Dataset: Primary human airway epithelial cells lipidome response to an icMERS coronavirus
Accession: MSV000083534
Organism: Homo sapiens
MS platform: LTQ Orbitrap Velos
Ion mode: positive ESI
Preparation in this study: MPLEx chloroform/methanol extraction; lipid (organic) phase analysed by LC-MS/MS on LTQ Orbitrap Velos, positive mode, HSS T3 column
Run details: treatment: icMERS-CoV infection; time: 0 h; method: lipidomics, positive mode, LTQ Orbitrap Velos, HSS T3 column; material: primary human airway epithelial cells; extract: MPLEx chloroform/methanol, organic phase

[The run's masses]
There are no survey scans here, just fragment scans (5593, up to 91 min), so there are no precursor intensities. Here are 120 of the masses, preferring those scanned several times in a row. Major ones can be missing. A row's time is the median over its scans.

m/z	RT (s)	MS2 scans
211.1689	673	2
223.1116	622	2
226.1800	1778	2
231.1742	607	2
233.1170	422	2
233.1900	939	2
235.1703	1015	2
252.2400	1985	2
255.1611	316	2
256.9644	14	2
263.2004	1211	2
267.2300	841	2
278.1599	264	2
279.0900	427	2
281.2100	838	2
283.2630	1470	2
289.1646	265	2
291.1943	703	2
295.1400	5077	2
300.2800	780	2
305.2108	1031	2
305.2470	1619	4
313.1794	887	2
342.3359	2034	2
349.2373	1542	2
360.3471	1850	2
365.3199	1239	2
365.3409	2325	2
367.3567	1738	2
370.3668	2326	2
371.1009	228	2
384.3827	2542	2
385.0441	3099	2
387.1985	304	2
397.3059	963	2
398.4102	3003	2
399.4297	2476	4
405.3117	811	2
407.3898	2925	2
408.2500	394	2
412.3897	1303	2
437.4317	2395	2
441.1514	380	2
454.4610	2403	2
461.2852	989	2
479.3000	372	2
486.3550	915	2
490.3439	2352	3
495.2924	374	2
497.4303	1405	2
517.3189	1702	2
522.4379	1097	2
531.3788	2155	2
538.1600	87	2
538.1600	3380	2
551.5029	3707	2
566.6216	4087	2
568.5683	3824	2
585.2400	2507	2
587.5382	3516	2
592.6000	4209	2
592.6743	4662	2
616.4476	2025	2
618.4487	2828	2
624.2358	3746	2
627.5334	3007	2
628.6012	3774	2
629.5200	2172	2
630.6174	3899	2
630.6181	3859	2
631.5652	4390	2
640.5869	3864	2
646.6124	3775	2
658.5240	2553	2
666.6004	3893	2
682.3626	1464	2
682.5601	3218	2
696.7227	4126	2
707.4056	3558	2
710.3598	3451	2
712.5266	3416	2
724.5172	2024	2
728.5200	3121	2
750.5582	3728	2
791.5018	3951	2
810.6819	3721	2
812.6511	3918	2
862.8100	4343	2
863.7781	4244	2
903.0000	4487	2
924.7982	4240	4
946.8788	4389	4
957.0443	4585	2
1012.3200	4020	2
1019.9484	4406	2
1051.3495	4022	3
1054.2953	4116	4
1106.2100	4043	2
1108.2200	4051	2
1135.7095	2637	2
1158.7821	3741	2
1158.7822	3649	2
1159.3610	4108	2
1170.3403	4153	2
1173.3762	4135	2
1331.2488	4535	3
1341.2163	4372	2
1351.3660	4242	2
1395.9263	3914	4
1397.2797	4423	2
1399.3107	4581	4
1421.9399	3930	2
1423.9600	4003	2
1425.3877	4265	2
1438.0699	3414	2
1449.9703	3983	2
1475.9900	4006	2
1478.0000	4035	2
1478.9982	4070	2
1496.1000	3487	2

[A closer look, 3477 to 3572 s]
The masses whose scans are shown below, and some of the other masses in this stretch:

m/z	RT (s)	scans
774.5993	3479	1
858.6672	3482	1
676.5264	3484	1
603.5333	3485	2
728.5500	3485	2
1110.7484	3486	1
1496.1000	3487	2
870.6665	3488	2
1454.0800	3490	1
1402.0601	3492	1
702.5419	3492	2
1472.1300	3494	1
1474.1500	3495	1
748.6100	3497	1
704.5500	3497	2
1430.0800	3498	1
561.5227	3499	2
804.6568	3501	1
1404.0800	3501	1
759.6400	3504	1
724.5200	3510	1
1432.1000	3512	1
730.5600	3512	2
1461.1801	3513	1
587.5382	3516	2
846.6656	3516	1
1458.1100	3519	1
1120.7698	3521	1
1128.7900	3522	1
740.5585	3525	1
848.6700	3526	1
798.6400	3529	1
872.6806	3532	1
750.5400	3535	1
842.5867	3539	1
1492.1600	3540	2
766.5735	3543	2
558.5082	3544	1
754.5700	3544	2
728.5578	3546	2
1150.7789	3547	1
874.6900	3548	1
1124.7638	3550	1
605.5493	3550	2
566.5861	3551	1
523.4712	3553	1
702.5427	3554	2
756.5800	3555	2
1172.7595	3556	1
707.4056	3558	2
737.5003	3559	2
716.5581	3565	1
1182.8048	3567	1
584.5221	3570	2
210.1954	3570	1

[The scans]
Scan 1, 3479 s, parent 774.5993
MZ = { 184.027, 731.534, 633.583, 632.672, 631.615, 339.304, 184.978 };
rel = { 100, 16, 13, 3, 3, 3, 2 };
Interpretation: Tentative composition C43H85NO8P+. Estimated probability 0.82. Class: Glycerophospholipids.
Peaks:
m/z 633.583 C41H77O4+
m/z 184.027 C8H9O3P+•

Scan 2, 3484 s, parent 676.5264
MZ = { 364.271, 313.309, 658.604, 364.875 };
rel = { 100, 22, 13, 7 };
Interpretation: Tentative composition C37H75NO7P+. A better scan would help confirm this.

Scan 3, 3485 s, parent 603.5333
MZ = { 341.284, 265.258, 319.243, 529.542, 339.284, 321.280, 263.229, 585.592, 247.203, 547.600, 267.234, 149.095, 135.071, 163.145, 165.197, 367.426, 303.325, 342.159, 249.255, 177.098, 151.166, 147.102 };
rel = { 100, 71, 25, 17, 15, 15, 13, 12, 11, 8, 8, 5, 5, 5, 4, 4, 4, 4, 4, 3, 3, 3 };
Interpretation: Tentative composition C39H71O4+. Much of the strong signal is not assigned to this ion.

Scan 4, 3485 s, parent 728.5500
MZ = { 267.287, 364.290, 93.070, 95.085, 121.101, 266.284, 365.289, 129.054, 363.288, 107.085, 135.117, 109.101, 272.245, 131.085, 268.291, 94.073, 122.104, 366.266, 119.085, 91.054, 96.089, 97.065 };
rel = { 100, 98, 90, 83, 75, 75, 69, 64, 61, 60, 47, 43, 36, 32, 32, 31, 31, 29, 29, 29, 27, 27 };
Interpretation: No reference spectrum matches. No confident formula. Small ions: 135.117 C10H15+, 131.085 C10H11+, 129.054 C6H9O3+, 121.101 C9H13+, 119.085 C9H11+, 109.101 C8H13+, 107.085 C8H11+, 97.065 C6H9O+, 95.085 C7H11+, 93.070 C7H9+, 91.054 C7H7+. Possible markers: 91.054 (benzyl or tropylium).

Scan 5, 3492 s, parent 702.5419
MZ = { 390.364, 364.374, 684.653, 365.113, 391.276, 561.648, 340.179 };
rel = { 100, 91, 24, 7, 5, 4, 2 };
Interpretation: Composition C39H77NO7P+; not identified further. A better scan would help confirm this. Much of the strong signal is not assigned to this ion.

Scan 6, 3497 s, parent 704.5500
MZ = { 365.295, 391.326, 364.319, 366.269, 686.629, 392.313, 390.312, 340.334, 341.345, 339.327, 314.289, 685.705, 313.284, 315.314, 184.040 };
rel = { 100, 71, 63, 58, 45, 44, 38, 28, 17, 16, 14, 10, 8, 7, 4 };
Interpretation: Tentative composition C39H77NO7P+. The selected precursor is its M+2 isotope peak.

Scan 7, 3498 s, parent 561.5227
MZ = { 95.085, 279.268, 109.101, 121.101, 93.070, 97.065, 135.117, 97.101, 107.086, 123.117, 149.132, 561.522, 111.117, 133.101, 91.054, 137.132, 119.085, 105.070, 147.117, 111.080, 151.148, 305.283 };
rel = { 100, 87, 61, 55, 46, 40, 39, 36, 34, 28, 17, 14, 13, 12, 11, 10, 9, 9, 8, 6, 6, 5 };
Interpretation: C37H69O3+; most likely C37H68O3 as [M+H]+. No structure assigned. Estimated probability 0.81.
Peaks:
m/z 561.522 C37H69O3+ (precursor)
m/z 305.283 C21H37O+
m/z 279.268 C19H35O+
m/z 151.148 C11H19+
m/z 149.132 C11H17+
m/z 147.117 C11H15+
m/z 137.132 C10H17+
m/z 135.117 C10H15+
m/z 133.101 C10H13+
m/z 123.117 C9H15+
m/z 121.101 C9H13+
m/z 119.085 C9H11+
m/z 111.117 C8H15+
m/z 111.080 C7H11O+
m/z 109.101 C8H13+
m/z 107.086 C8H11+
m/z 105.070 C8H9+
m/z 97.101 C7H13+
m/z 97.065 C6H9O+
m/z 95.085 C7H11+
m/z 93.070 C7H9+
m/z 91.054 C7H7+

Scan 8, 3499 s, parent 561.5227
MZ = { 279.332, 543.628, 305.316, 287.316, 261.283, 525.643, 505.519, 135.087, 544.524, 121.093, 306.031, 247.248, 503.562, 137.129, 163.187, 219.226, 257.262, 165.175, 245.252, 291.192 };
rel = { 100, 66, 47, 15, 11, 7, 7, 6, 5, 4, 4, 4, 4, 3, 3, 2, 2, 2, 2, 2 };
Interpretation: Tentative composition C37H69O3+. A better scan would help confirm this. Much of the strong signal is not assigned to this ion.

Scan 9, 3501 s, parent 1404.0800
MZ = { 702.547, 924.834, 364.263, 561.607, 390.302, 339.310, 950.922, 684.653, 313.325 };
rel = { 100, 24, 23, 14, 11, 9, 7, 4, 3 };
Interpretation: Composition C78H153N2O14P2+; not identified further. This ion alone may not settle the call. Much of the strong signal is not assigned to this ion.

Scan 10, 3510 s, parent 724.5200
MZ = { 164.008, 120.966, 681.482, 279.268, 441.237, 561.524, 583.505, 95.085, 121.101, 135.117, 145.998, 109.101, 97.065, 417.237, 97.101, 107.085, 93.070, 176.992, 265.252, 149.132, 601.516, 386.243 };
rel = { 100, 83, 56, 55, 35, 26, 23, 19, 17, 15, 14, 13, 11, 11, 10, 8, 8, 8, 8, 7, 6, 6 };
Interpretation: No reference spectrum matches. No confident formula. Small ions: 149.132 C11H17+, 135.117 C10H15+, 121.101 C9H13+, 109.101 C8H13+, 107.085 C8H11+, 97.101 C7H13+, 97.065 C6H9O+, 95.085 C7H11+, 93.070 C7H9+.

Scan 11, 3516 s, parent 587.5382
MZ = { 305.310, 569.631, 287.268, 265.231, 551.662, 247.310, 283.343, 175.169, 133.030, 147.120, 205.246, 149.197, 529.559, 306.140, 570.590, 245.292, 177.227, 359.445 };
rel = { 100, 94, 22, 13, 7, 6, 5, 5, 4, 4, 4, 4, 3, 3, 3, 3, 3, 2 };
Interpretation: Tentative composition C39H71O3+. A better scan would help confirm this. Much of the strong signal is not assigned to this ion.

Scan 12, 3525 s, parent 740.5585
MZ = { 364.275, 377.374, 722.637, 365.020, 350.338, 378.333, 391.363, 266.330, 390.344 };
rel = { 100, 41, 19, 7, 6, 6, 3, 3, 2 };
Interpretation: Composition C42H79NO7P+; not identified further. Estimated probability 0.96. Class: Glycerophospholipids. A better scan would help confirm this.

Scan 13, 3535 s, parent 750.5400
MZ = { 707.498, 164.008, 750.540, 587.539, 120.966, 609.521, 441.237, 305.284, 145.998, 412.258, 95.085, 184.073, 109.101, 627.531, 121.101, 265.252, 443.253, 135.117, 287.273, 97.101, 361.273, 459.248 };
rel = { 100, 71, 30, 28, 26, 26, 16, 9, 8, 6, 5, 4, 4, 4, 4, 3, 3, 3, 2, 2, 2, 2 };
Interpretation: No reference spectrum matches. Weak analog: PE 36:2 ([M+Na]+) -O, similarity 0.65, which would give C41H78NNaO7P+. Ranked ion formulas (unconfirmed): C41H78NNaO7P+, score 0.16. Losses from the precursor: C2H8NO4P to 609.521.

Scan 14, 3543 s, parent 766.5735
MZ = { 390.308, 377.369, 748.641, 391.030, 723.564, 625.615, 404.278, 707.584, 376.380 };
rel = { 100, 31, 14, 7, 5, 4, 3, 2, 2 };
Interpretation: Tentative composition C44H81NO7P+.

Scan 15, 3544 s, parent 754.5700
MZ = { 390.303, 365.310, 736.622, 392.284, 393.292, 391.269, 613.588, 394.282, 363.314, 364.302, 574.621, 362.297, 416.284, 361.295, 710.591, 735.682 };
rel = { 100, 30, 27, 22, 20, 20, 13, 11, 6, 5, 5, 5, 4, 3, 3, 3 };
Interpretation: Composition C43H81NO7P+; not identified further. A better scan would help confirm this. Estimated probability 0.97.

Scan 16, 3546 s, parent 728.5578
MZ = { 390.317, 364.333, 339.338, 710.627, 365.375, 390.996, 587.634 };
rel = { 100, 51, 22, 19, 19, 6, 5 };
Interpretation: C41H79NO7P+; most likely C41H78NO7P as [M+H]+. No structure assigned. Estimated probability 0.93. Class: Glycerophospholipids. A better scan would help confirm this.
Peaks:
m/z 390.317 C28H40N+

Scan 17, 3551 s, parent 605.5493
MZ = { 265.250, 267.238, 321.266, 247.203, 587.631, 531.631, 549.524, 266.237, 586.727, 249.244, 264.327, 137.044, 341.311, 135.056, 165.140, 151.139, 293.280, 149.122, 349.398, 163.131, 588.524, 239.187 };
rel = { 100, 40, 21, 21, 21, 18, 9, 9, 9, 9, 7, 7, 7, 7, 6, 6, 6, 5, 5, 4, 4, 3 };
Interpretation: Tentative composition C39H73O4+.

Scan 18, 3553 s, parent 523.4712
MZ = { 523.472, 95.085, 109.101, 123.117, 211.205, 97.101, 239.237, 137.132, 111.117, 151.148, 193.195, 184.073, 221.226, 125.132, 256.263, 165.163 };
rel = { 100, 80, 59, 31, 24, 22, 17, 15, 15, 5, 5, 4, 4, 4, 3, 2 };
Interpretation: Tentative composition C33H63O4+.
Peaks:
m/z 523.472 C33H63O4+ (precursor)
m/z 239.237 C16H31O+
m/z 221.226 C16H29+
m/z 211.205 C14H27O+
m/z 193.195 C14H25+
m/z 151.148 C11H19+
m/z 137.132 C10H17+
m/z 125.132 C9H17+
m/z 123.117 C9H15+
m/z 111.117 C8H15+
m/z 109.101 C8H13+
m/z 97.101 C7H13+
m/z 95.085 C7H11+

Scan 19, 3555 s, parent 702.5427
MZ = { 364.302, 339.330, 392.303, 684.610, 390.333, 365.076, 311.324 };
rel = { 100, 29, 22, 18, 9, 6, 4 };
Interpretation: Composition C39H77NO7P+; not identified further. A better scan would help confirm this.

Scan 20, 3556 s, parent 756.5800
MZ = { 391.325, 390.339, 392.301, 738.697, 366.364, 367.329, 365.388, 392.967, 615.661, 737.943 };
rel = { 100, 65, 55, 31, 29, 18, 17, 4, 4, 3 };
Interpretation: Tentative composition C43H81NO7P+. The selected precursor is its M+2 isotope peak.

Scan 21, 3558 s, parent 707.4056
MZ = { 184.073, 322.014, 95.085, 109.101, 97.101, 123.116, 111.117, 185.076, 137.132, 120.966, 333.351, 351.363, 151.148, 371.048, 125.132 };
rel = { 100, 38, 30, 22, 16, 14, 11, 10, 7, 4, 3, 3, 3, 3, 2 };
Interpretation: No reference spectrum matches. No confident formula. Small ions: 137.132 C10H17+, 123.116 C9H15+, 111.117 C8H15+, 109.101 C8H13+, 97.101 C7H13+, 95.085 C7H11+.

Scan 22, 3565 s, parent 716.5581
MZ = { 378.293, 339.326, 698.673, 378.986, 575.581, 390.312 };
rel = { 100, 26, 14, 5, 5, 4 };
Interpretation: C40H79NO7P+; most likely C40H78NO7P as [M+H]+. No structure assigned. Estimated probability 0.87. Class: Glycerophospholipids. A better scan would help confirm this.
Peaks:
m/z 390.312 C21H45NO3P+
m/z 339.326 C22H43O2+

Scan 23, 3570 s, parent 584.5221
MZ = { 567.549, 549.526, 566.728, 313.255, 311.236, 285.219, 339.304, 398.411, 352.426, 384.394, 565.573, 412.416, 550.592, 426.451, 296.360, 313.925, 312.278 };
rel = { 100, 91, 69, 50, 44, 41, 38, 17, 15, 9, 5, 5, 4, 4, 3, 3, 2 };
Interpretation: Composition C35H70NO5+; not identified further. A better scan would help confirm this. Much of the strong signal is not assigned to this ion.

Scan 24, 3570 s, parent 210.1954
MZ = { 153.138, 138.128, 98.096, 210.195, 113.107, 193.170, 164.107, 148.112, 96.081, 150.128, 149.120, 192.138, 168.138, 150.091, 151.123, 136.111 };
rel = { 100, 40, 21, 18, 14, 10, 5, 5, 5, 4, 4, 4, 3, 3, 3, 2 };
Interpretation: C12H24N3+; most likely C12H23N3 as [M+H]+. No structure assigned. Estimated probability 0.85.
Peaks:
m/z 210.195 C12H24N3+ (precursor)
m/z 193.170 C12H21N2+ (loss of NH3)
m/z 153.138 C9H17N2+ (loss of C3H7N)
m/z 150.128 C10H16N+ (loss of C2H8N2)
m/z 138.128 C9H16N+ (loss of C3H8N2)
m/z 113.107 C6H13N2+ (loss of C6H11N)
m/z 98.096 C6H12N+
m/z 96.081 C6H10N+

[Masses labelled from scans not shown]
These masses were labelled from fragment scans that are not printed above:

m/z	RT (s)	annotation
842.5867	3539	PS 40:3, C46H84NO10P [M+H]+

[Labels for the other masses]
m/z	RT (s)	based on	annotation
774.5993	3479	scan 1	tentatively C43H85NO8P+
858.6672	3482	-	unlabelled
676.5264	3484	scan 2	tentatively C37H75NO7P+
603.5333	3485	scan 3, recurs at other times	tentatively C39H71O4+ (the spectrum may be mixed) (perhaps background, or a peak's tail)
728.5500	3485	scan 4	unlabelled
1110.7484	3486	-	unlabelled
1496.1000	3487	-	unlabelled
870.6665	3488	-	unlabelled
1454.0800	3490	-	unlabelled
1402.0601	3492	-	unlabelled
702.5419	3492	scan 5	probably C39H77NO7P+ (the spectrum may be mixed)
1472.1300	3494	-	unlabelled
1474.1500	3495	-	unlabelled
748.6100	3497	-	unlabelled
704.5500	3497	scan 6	perhaps an isotope peak of C39H77NO7P+
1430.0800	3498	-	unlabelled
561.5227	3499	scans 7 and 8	probably C37H68O3 [M+H]+
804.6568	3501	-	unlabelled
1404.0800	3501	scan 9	probably C78H153N2O14P2+ (the spectrum may be mixed)
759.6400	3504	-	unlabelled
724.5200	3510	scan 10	unlabelled
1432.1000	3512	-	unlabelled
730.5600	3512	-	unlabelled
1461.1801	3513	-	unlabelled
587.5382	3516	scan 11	tentatively C39H71O3+ (the spectrum may be mixed)
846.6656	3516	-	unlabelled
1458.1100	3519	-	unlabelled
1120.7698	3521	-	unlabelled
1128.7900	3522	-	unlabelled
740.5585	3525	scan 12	probably C42H79NO7P+
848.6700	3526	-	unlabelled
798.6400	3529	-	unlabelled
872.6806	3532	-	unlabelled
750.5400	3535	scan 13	unlabelled
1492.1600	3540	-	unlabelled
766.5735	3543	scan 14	tentatively C44H81NO7P+
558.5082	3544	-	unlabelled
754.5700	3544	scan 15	probably C43H81NO7P+
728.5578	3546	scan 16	probably C41H78NO7P [M+H]+
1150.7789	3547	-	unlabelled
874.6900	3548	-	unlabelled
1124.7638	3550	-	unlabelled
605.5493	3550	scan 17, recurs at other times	tentatively C39H73O4+ (perhaps background, or a peak's tail)
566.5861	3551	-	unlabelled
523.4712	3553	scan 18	tentatively C33H63O4+
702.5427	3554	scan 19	probably C39H77NO7P+
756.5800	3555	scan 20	perhaps an isotope peak of C43H81NO7P+
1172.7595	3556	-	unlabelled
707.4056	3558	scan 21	unlabelled
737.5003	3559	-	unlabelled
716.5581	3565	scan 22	probably C40H78NO7P [M+H]+
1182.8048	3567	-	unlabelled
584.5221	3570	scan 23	probably C35H70NO5+ (the spectrum may be mixed)
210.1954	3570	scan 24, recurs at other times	probably C12H23N3 [M+H]+ (perhaps background, or a peak's tail)